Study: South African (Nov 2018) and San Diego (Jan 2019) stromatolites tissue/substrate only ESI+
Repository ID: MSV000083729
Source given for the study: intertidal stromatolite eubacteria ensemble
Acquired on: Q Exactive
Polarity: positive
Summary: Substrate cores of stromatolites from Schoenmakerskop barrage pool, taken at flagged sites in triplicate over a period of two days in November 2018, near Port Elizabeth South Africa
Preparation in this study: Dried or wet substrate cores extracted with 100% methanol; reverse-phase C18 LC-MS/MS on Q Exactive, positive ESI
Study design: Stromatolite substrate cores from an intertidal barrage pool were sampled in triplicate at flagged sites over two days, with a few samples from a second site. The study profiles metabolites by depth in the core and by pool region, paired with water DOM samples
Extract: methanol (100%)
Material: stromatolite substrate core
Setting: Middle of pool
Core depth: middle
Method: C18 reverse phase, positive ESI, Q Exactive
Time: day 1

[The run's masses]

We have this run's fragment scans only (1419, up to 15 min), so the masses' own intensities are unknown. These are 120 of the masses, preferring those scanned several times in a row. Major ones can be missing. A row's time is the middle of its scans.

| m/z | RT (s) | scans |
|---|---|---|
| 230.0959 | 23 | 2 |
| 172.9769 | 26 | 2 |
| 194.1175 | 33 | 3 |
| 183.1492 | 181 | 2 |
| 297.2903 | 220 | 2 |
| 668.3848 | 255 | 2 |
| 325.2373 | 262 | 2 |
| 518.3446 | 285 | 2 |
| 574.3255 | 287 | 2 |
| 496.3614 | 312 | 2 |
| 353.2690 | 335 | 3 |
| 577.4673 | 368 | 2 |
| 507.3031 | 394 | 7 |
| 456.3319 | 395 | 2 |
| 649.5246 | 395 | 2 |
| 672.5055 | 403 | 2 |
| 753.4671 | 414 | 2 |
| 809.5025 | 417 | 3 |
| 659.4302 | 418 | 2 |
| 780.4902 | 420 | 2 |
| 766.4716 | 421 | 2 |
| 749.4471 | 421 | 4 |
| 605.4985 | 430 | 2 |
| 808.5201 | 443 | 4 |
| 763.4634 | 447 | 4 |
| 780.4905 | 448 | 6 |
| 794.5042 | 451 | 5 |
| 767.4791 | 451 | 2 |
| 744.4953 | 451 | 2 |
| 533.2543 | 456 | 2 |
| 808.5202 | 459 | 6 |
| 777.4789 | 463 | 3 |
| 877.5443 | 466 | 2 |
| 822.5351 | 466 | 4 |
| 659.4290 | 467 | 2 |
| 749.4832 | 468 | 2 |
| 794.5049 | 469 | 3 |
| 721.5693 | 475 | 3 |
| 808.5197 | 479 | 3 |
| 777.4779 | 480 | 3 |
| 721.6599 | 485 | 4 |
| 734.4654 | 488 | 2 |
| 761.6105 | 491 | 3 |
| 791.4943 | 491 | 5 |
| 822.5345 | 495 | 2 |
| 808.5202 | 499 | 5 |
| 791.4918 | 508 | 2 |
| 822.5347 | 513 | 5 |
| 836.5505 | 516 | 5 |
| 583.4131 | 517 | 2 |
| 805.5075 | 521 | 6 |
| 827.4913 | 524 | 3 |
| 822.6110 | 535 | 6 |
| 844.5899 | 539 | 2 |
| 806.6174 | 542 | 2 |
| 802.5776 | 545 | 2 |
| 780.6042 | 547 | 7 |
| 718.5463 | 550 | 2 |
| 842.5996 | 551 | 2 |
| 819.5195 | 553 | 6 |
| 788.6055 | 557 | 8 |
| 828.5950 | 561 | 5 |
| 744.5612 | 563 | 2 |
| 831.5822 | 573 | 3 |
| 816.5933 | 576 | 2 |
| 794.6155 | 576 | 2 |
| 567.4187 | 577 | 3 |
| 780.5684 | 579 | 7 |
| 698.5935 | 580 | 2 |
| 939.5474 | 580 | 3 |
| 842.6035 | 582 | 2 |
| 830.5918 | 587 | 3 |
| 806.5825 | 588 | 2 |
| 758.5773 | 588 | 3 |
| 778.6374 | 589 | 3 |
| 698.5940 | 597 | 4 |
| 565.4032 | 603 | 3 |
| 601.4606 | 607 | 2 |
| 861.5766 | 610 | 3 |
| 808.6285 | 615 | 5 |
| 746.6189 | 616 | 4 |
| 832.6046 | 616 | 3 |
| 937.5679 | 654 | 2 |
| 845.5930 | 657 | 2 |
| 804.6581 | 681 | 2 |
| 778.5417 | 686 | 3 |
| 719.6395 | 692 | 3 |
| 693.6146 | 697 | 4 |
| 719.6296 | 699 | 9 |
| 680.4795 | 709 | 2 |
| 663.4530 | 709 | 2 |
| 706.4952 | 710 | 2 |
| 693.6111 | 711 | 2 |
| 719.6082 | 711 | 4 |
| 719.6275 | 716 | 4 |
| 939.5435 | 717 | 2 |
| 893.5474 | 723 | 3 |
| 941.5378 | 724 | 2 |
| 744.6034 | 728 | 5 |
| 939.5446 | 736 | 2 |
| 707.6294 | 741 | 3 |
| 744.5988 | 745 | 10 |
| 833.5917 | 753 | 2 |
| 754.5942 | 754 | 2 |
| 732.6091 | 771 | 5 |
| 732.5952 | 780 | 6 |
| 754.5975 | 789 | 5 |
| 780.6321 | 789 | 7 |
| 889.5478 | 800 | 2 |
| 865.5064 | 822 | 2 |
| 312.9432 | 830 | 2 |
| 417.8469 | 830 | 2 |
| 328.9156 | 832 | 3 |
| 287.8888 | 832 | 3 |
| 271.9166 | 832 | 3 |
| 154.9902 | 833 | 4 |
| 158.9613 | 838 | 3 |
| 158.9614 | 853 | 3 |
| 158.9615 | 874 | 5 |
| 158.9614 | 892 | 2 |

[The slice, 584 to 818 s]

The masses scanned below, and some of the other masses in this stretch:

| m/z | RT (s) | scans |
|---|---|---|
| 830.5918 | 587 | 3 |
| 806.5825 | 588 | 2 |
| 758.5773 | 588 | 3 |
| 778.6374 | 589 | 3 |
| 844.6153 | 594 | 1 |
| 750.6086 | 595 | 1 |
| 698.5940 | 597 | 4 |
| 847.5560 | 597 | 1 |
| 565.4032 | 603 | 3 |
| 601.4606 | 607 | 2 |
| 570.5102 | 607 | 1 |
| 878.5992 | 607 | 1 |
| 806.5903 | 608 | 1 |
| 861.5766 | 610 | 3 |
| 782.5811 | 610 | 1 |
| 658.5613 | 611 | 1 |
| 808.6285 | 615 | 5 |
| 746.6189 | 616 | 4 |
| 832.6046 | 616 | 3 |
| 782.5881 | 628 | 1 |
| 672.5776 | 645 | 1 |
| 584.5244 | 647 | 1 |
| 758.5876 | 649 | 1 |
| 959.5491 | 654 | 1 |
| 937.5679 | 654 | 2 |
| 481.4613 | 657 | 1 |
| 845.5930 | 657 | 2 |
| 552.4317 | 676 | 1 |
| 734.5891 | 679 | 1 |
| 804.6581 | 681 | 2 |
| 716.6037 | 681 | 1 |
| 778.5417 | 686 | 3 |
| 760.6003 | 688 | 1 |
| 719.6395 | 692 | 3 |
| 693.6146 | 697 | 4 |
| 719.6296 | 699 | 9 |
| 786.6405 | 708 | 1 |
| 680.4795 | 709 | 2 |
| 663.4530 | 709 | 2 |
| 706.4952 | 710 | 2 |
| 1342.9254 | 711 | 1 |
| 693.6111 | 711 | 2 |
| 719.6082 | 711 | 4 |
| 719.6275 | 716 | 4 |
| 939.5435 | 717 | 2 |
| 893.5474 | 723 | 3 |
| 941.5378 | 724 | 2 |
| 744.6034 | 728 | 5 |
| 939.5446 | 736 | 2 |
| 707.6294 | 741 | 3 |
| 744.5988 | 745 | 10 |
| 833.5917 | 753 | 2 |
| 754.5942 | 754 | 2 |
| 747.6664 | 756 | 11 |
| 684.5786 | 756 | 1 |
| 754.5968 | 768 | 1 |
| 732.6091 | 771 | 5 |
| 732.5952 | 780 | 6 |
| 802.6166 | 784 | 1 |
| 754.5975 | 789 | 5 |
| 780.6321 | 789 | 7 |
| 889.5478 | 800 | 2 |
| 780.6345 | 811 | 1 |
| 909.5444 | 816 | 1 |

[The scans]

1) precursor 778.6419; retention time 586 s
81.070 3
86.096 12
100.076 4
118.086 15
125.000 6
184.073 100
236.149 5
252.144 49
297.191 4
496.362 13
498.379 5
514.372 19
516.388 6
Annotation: Small ions: 118.086 C5H12NO2+, 86.096 C5H12N+.

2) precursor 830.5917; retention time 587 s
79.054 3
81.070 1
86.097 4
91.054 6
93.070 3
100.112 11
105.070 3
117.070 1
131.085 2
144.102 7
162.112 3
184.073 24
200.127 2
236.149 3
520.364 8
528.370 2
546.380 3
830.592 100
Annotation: DGTS or DGTA betaine lipid; DGTS 42:11; C52H79NO7; [M+H]+. Sum composition; the individual chains are not resolved.
Peak assignments:
830.592 = precursor
546.380 = C32H52NO6+
528.370 = C32H50NO5+
520.364 = C30H50NO6+
236.149 = C10H22NO5+
200.127 = C10H18NO3+
162.112 = C7H16NO3+
144.102 = C7H14NO2+
131.085 = C10H11+
117.070 = C9H9+
105.070 = C8H9+
100.112 = C6H14N+
93.070 = C7H9+
91.054 = C7H7+
81.070 = C6H9+
79.054 = C6H7+

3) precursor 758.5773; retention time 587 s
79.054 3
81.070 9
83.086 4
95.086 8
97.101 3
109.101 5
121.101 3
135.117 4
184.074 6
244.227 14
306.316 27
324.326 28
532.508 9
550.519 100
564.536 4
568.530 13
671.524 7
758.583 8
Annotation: Candidate ion formulas, none certain: C42H80NO10+, score 0.87. Top candidate: [M+H]+ of C42H79NO10. Assuming C42H80NO10+: peaks explained: 568.530 C35H70NO4+, 564.536 C36H70NO3+, 550.519 C35H68NO3+, 532.508 C35H66NO2+, 324.326 C21H42NO+, 306.316 C21H40N+, 244.227 C14H30NO2+, 135.117 C10H15+, 109.101 C8H13+, 95.086 C7H11+, 83.086 C6H11+, 81.070 C6H9+.

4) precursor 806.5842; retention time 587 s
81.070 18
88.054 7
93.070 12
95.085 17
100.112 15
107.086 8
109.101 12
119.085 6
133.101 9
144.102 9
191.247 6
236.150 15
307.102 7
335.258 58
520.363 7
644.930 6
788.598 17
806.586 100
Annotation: Small ions: 144.102 C7H14NO2+, 133.101 C10H13+, 119.085 C9H11+, 109.101 C8H13+, 107.086 C8H11+, 100.112 C6H14N+, 95.085 C7H11+, 93.070 C7H9+, 81.070 C6H9+.

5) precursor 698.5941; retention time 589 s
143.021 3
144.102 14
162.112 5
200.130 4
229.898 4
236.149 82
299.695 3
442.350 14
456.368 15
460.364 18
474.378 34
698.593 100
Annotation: Fragments are those of a DGTS or DGTA betaine lipid. Mass fits DGTS 31:0, C41H79NO7, as [M+H]+.
Peak assignments:
698.593 = precursor
474.378 = C26H52NO6+
460.364 = C25H50NO6+
456.368 = C26H50NO5+
236.149 = C10H22NO5+
162.112 = C7H16NO3+
144.102 = C7H14NO2+

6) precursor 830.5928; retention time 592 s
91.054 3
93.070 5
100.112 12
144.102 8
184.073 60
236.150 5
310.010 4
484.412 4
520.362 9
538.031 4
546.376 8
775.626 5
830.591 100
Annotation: Lipid: DGTS 42:11 (C52H79NO7, [M+H]+).
Peak assignments:
830.591 = precursor
520.362 = C30H50NO6+
236.150 = C10H22NO5+
144.102 = C7H14NO2+
100.112 = C6H14N+
93.070 = C7H9+
91.054 = C7H7+

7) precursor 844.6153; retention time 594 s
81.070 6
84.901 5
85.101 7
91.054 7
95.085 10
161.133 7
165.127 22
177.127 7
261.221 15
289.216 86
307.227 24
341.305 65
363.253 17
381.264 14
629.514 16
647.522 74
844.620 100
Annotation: Small ions: 165.127 C11H17O+, 161.133 C12H17+, 95.085 C7H11+, 91.054 C7H7+, 85.101 C6H13+, 81.070 C6H9+.

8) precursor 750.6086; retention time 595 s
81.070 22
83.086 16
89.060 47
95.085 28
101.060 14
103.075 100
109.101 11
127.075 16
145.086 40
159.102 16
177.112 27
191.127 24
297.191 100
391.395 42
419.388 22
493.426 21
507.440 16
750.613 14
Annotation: Likely formula C41H80O10 ([M+NH4]+, ion C41H84NO10+).
Peak assignments:
750.613 = precursor
391.395 = C27H51O+
297.191 = C13H29O7+
191.127 = C9H19O4+
159.102 = C8H15O3+
145.086 = C7H13O3+
127.075 = C7H11O2+
109.101 = C8H13+
103.075 = C5H11O2+
101.060 = C5H9O2+
95.085 = C7H11+
83.086 = C6H11+
81.070 = C6H9+

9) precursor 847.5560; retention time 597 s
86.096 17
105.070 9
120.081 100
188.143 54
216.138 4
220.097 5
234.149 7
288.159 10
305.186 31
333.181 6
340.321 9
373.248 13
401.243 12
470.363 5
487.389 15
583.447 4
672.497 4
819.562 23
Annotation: Neutral losses: CO to 819.562. Small ions: 120.081 C8H10N+, 105.070 C8H9+, 86.096 C5H12N+. Possible markers: 120.081 (phenylalanine immonium), 86.096 (leucine or isoleucine immonium).

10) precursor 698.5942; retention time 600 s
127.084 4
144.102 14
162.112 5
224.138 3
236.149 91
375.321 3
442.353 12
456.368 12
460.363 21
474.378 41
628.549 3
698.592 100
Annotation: Lipid: DGTS 31:0 (C41H79NO7, [M+H]+).
Peak assignments:
698.592 = precursor
474.378 = C26H52NO6+
460.363 = C25H50NO6+
456.368 = C26H50NO5+
442.353 = C25H48NO5+
236.149 = C10H22NO5+
162.112 = C7H16NO3+
144.102 = C7H14NO2+

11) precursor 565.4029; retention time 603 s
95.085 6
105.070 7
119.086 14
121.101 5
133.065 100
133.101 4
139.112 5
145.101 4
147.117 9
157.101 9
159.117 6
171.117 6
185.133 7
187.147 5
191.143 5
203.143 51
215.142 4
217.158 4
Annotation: Level 3: C40H52O2 | [M+H]+ | Canthaxanthin (Euglenanone) or isomer | C1CC(=O)C(C)=C(C=CC(C)=CC=CC(C)=CC=CC=C(C)C=CC=C(C)C=CC2=C(C)C(=O)CCC2(C)C)C1(C)C. Belongs to Lipids and lipid-like molecules > Prenol lipids.
Peak assignments:
217.158 = C15H21O+
215.142 = C15H19O+
203.143 = C14H19O+
191.143 = C13H19O+
185.133 = C14H17+
171.117 = C13H15+
159.117 = C12H15+
157.101 = C12H13+
145.101 = C11H13+
139.112 = C9H15O+
133.065 = C9H9O+
119.086 = C9H11+
95.085 = C7H11+

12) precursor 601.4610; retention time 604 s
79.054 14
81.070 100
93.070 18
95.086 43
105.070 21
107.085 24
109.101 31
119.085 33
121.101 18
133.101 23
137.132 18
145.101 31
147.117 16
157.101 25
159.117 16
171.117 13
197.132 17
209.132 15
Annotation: Candidate ion formulas, none certain: C41H61O3+, score 0.75; C33H65N2O5S+, score 0.08. Top candidate: [M+H]+ of C41H60O3. Assuming C41H61O3+: peaks explained: 209.132 C16H17+, 197.132 C15H17+, 171.117 C13H15+, 159.117 C12H15+, 157.101 C12H13+, 147.117 C11H15+, 145.101 C11H13+, 137.132 C10H17+, 133.101 C10H13+, 121.101 C9H13+, 119.085 C9H11+, 109.101 C8H13+, 107.085 C8H11+, 105.070 C8H9+, 95.086 C7H11+, 93.070 C7H9+, 81.070 C6H9+, 79.054 C6H7+.

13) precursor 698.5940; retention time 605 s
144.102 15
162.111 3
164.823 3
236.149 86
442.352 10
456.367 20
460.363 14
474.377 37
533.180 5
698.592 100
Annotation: [M+H]+ of DGTS 31:0, C41H79NO7 (rule-based lipid annotation).
Peak assignments:
698.592 = precursor
474.377 = C26H52NO6+
460.363 = C25H50NO6+
456.367 = C26H50NO5+
442.352 = C25H48NO5+
236.149 = C10H22NO5+
144.102 = C7H14NO2+

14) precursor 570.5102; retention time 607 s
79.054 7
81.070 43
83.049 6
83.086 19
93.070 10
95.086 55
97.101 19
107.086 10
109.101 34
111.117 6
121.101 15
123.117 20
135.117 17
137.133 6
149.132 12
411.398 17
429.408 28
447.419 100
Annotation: Small ions: 149.132 C11H17+, 137.133 C10H17+, 135.117 C10H15+, 123.117 C9H15+, 121.101 C9H13+, 111.117 C8H15+, 109.101 C8H13+, 107.086 C8H11+, 97.101 C7H13+, 95.086 C7H11+, 93.070 C7H9+, 83.086 C6H11+, 83.049 C5H7O+, 81.070 C6H9+, 79.054 C6H7+. Candidate ion formulas, none certain: C34H68NO5+, score 0.23.

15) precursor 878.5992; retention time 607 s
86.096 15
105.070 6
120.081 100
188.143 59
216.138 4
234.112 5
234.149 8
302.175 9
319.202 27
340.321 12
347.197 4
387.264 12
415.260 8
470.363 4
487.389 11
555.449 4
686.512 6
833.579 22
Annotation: Ion formula probably C50H80N5O8+. Another ion of the same compound would help confirm this.
Peak assignments:
833.579 = C49H77N4O7+
487.389 = C30H51N2O3+
415.260 = C24H35N2O4+
387.264 = C23H35N2O3+
347.197 = C19H27N2O4+
340.321 = C21H42NO2+
319.202 = C18H27N2O3+
302.175 = C18H24NO3+
234.149 = C14H20NO2+
234.112 = C13H16NO3+
188.143 = C13H18N+
120.081 = C8H10N+
105.070 = C8H9+
86.096 = C5H12N+

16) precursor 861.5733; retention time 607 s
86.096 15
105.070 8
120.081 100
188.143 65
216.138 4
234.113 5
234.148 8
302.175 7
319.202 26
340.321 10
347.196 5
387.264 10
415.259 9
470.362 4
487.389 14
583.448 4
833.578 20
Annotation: Likely formula C50H76N4O8 ([M+H]+, ion C50H77N4O8+). Class: Peptidomimetics.
Peak assignments:
833.578 = C49H77N4O7+
583.448 = C36H59N2O4+
487.389 = C30H51N2O3+
470.362 = C30H48NO3+
415.259 = C24H35N2O4+
387.264 = C23H35N2O3+
347.196 = C19H27N2O4+
340.321 = C21H42NO2+
319.202 = C18H27N2O3+
302.175 = C18H24NO3+
234.148 = C14H20NO2+
234.113 = C13H16NO3+
216.138 = C14H18NO+
188.143 = C13H18N+
120.081 = C8H10N+
105.070 = C8H9+
86.096 = C5H12N+

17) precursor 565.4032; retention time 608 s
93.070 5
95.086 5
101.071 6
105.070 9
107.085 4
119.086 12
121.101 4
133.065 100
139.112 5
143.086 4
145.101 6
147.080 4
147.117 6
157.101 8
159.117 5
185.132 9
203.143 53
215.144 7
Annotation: Canthaxanthin (Euglenanone), C40H52O2, [M+H]+, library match (level 2). SMILES C(C=CC=C(C)C=CC=C(C)C=CC1=C(C)C(=O)CCC1(C)C)=C(C)C=CC=C(C)C=CC1=C(C)C(=O)CCC1(C)C. Compound class: Lipids and lipid-like molecules / Prenol lipids.
Peak assignments:
215.144 = C15H19O+
203.143 = C14H19O+
185.132 = C14H17+
159.117 = C12H15+
157.101 = C12H13+
147.117 = C11H15+
147.080 = C10H11O+
145.101 = C11H13+
143.086 = C11H11+
139.112 = C9H15O+
133.065 = C9H9O+
121.101 = C9H13+
119.086 = C9H11+
107.085 = C8H11+
105.070 = C8H9+
95.086 = C7H11+
93.070 = C7H9+

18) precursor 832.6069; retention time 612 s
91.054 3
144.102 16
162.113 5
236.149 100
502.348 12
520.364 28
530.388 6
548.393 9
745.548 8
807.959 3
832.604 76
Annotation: DGTS or DGTA betaine lipid; DGTS 42:10; C52H81NO7; [M+H]+.
Peak assignments:
832.604 = precursor
548.393 = C32H54NO6+
520.364 = C30H50NO6+
236.149 = C10H22NO5+
162.113 = C7H16NO3+
144.102 = C7H14NO2+

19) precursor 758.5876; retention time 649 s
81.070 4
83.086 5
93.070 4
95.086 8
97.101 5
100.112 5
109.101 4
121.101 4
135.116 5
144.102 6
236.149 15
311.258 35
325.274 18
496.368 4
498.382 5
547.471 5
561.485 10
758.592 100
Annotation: Small ions: 144.102 C7H14NO2+, 135.116 C10H15+, 121.101 C9H13+, 109.101 C8H13+, 100.112 C6H14N+, 97.101 C7H13+, 95.086 C7H11+, 93.070 C7H9+, 83.086 C6H11+, 81.070 C6H9+.

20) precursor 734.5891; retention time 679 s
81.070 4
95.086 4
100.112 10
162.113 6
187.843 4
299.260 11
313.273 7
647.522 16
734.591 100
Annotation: Ion formula probably C42H81NNaO7+.
Peak assignments:
734.591 = precursor
313.273 = C19H37O3+
299.260 = C21H33N+•
162.113 = C7H16NO3+
100.112 = C6H14N+
95.086 = C7H11+
81.070 = C6H9+

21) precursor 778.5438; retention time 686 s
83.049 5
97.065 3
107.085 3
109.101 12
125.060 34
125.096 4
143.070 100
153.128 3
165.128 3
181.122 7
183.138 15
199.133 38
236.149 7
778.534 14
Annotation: Ion formula probably C44H76NO10+.
Peak assignments:
236.149 = C10H22NO5+
199.133 = C11H19O3+
183.138 = C11H19O2+
181.122 = C11H17O2+
143.070 = C7H11O3+
125.060 = C7H9O2+
109.101 = C8H13+
83.049 = C5H7O+

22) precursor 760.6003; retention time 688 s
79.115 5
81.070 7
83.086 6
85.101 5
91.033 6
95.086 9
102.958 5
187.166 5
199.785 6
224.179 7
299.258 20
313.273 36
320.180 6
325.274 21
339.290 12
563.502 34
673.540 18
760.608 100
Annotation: Small ions: 95.086 C7H11+, 85.101 C6H13+, 83.086 C6H11+, 81.070 C6H9+.

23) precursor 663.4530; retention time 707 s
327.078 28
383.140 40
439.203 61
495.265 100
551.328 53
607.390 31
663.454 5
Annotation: [M+H]+ of Tris(2,4-di-tert-butylphenyl)phosphate (C42H63O4P); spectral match. CC(C)(C)c1ccc(OP(=O)(Oc2ccc(C(C)(C)C)cc2C(C)(C)C)Oc2ccc(C(C)(C)C)cc2C(C)(C)C)c(C(C)(C)C)c1.
Peak assignments:
663.454 = precursor
607.390 = C38H56O4P+
551.328 = C34H48O4P+
495.265 = C30H40O4P+
439.203 = C26H32O4P+
383.140 = C22H24O4P+

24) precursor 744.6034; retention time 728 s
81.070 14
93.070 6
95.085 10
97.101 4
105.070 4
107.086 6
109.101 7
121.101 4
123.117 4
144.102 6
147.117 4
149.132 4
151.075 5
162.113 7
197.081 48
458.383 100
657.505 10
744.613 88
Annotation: Small ions: 162.113 C7H16NO3+, 144.102 C7H14NO2+, 109.101 C8H13+, 107.086 C8H11+, 95.085 C7H11+, 93.070 C7H9+, 81.070 C6H9+.

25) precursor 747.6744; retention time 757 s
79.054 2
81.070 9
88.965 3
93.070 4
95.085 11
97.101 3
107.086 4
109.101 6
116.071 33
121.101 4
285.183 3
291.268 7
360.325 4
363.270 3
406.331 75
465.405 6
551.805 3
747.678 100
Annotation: Small ions: 121.101 C9H13+, 116.071 C5H10NO2+, 109.101 C8H13+, 107.086 C8H11+, 95.085 C7H11+, 93.070 C7H9+, 81.070 C6H9+.

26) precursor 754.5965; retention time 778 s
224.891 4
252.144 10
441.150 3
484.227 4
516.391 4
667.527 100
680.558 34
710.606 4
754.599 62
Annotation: Candidate ion formulas, none certain: C47H80NO6+, score 0.53. Assuming C47H80NO6+: peaks explained: 680.558 C44H74NO4+, 667.527 C43H71O5+, 252.144 C10H22NO6+.

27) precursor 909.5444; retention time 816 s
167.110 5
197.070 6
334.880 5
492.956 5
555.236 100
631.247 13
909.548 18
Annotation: Tentatively the lipid PI 38:4 (C47H83O13P, [M+Na]+).
Peak assignments:
909.548 = precursor
631.247 = C27H45NaO13P+
555.236 = C27H40O10P+

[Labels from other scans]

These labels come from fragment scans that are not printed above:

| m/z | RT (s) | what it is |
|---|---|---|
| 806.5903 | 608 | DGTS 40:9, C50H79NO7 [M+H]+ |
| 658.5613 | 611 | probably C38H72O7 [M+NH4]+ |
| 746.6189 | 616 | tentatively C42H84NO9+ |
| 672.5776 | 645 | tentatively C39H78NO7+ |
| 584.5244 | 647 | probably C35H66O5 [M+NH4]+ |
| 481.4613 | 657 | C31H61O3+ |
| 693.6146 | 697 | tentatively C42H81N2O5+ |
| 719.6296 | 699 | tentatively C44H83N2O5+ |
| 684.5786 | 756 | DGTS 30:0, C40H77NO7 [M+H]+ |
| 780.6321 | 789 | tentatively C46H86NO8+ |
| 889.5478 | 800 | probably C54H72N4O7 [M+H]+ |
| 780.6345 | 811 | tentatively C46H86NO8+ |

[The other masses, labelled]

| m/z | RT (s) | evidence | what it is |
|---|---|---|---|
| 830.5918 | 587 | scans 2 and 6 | DGTS 42:11, C52H79NO7 [M+H]+ |
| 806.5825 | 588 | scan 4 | unlabelled |
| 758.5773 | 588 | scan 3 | unlabelled |
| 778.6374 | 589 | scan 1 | unlabelled |
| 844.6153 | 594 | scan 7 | unlabelled |
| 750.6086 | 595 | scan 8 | probably C41H80O10 [M+NH4]+ |
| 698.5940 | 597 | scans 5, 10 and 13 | DGTS 31:0, C41H79NO7 [M+H]+ |
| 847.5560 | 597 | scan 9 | unlabelled |
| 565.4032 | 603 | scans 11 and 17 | putatively Canthaxanthin (Euglenanone), C40H52O2 [M+H]+ |
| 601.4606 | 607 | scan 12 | unlabelled |
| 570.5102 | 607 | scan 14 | unlabelled |
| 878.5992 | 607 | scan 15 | tentatively C50H80N5O8+ |
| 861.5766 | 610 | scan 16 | probably C50H76N4O8 [M+H]+ |
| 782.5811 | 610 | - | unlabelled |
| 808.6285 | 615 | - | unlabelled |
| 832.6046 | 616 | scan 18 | DGTS 42:10, C52H81NO7 [M+H]+ |
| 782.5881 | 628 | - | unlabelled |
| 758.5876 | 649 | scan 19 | unlabelled |
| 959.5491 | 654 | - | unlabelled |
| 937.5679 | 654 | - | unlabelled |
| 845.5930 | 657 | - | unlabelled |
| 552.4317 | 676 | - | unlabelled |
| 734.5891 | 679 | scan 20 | tentatively C42H81NNaO7+ |
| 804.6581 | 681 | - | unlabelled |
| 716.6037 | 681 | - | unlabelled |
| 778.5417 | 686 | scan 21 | tentatively C44H76NO10+ |
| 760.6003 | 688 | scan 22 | unlabelled |
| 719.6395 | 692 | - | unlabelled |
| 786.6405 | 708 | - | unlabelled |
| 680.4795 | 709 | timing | probably [M+NH4]+ of the molecule that gives 663.4530 (putatively Tris(2,4-di-tert-butylphenyl)phosphate), usually a lab contaminant |
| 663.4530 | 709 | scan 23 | putatively Tris(2,4-di-tert-butylphenyl)phosphate, C42H63O4P [M+H]+, usually a lab contaminant |
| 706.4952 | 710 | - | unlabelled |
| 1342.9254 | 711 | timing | probably [2M+NH4]+ of the molecule that gives 663.4530 (putatively Tris(2,4-di-tert-butylphenyl)phosphate), usually a lab contaminant |
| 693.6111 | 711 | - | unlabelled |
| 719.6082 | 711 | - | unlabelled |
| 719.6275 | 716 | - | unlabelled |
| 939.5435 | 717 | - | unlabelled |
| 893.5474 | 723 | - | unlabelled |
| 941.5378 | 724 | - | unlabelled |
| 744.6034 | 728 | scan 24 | unlabelled |
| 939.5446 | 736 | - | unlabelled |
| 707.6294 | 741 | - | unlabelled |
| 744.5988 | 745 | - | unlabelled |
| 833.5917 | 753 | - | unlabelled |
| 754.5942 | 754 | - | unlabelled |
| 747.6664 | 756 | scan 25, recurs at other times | unlabelled (perhaps background, or a peak's tail) |
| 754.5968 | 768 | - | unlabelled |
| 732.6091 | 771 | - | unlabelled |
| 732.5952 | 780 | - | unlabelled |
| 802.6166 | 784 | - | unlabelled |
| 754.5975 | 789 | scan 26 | unlabelled |
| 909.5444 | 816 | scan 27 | tentatively PI 38:4, C47H83O13P [M+Na]+ |

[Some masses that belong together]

- At 709 s, 3 masses probably come from one molecule, putatively Tris(2,4-di-tert-butylphenyl)phosphate (C42H63O4P), usually a lab contaminant: 663.4530 [M+H]+, 680.4795 [M+NH4]+ and 1342.9254 [2M+NH4]+.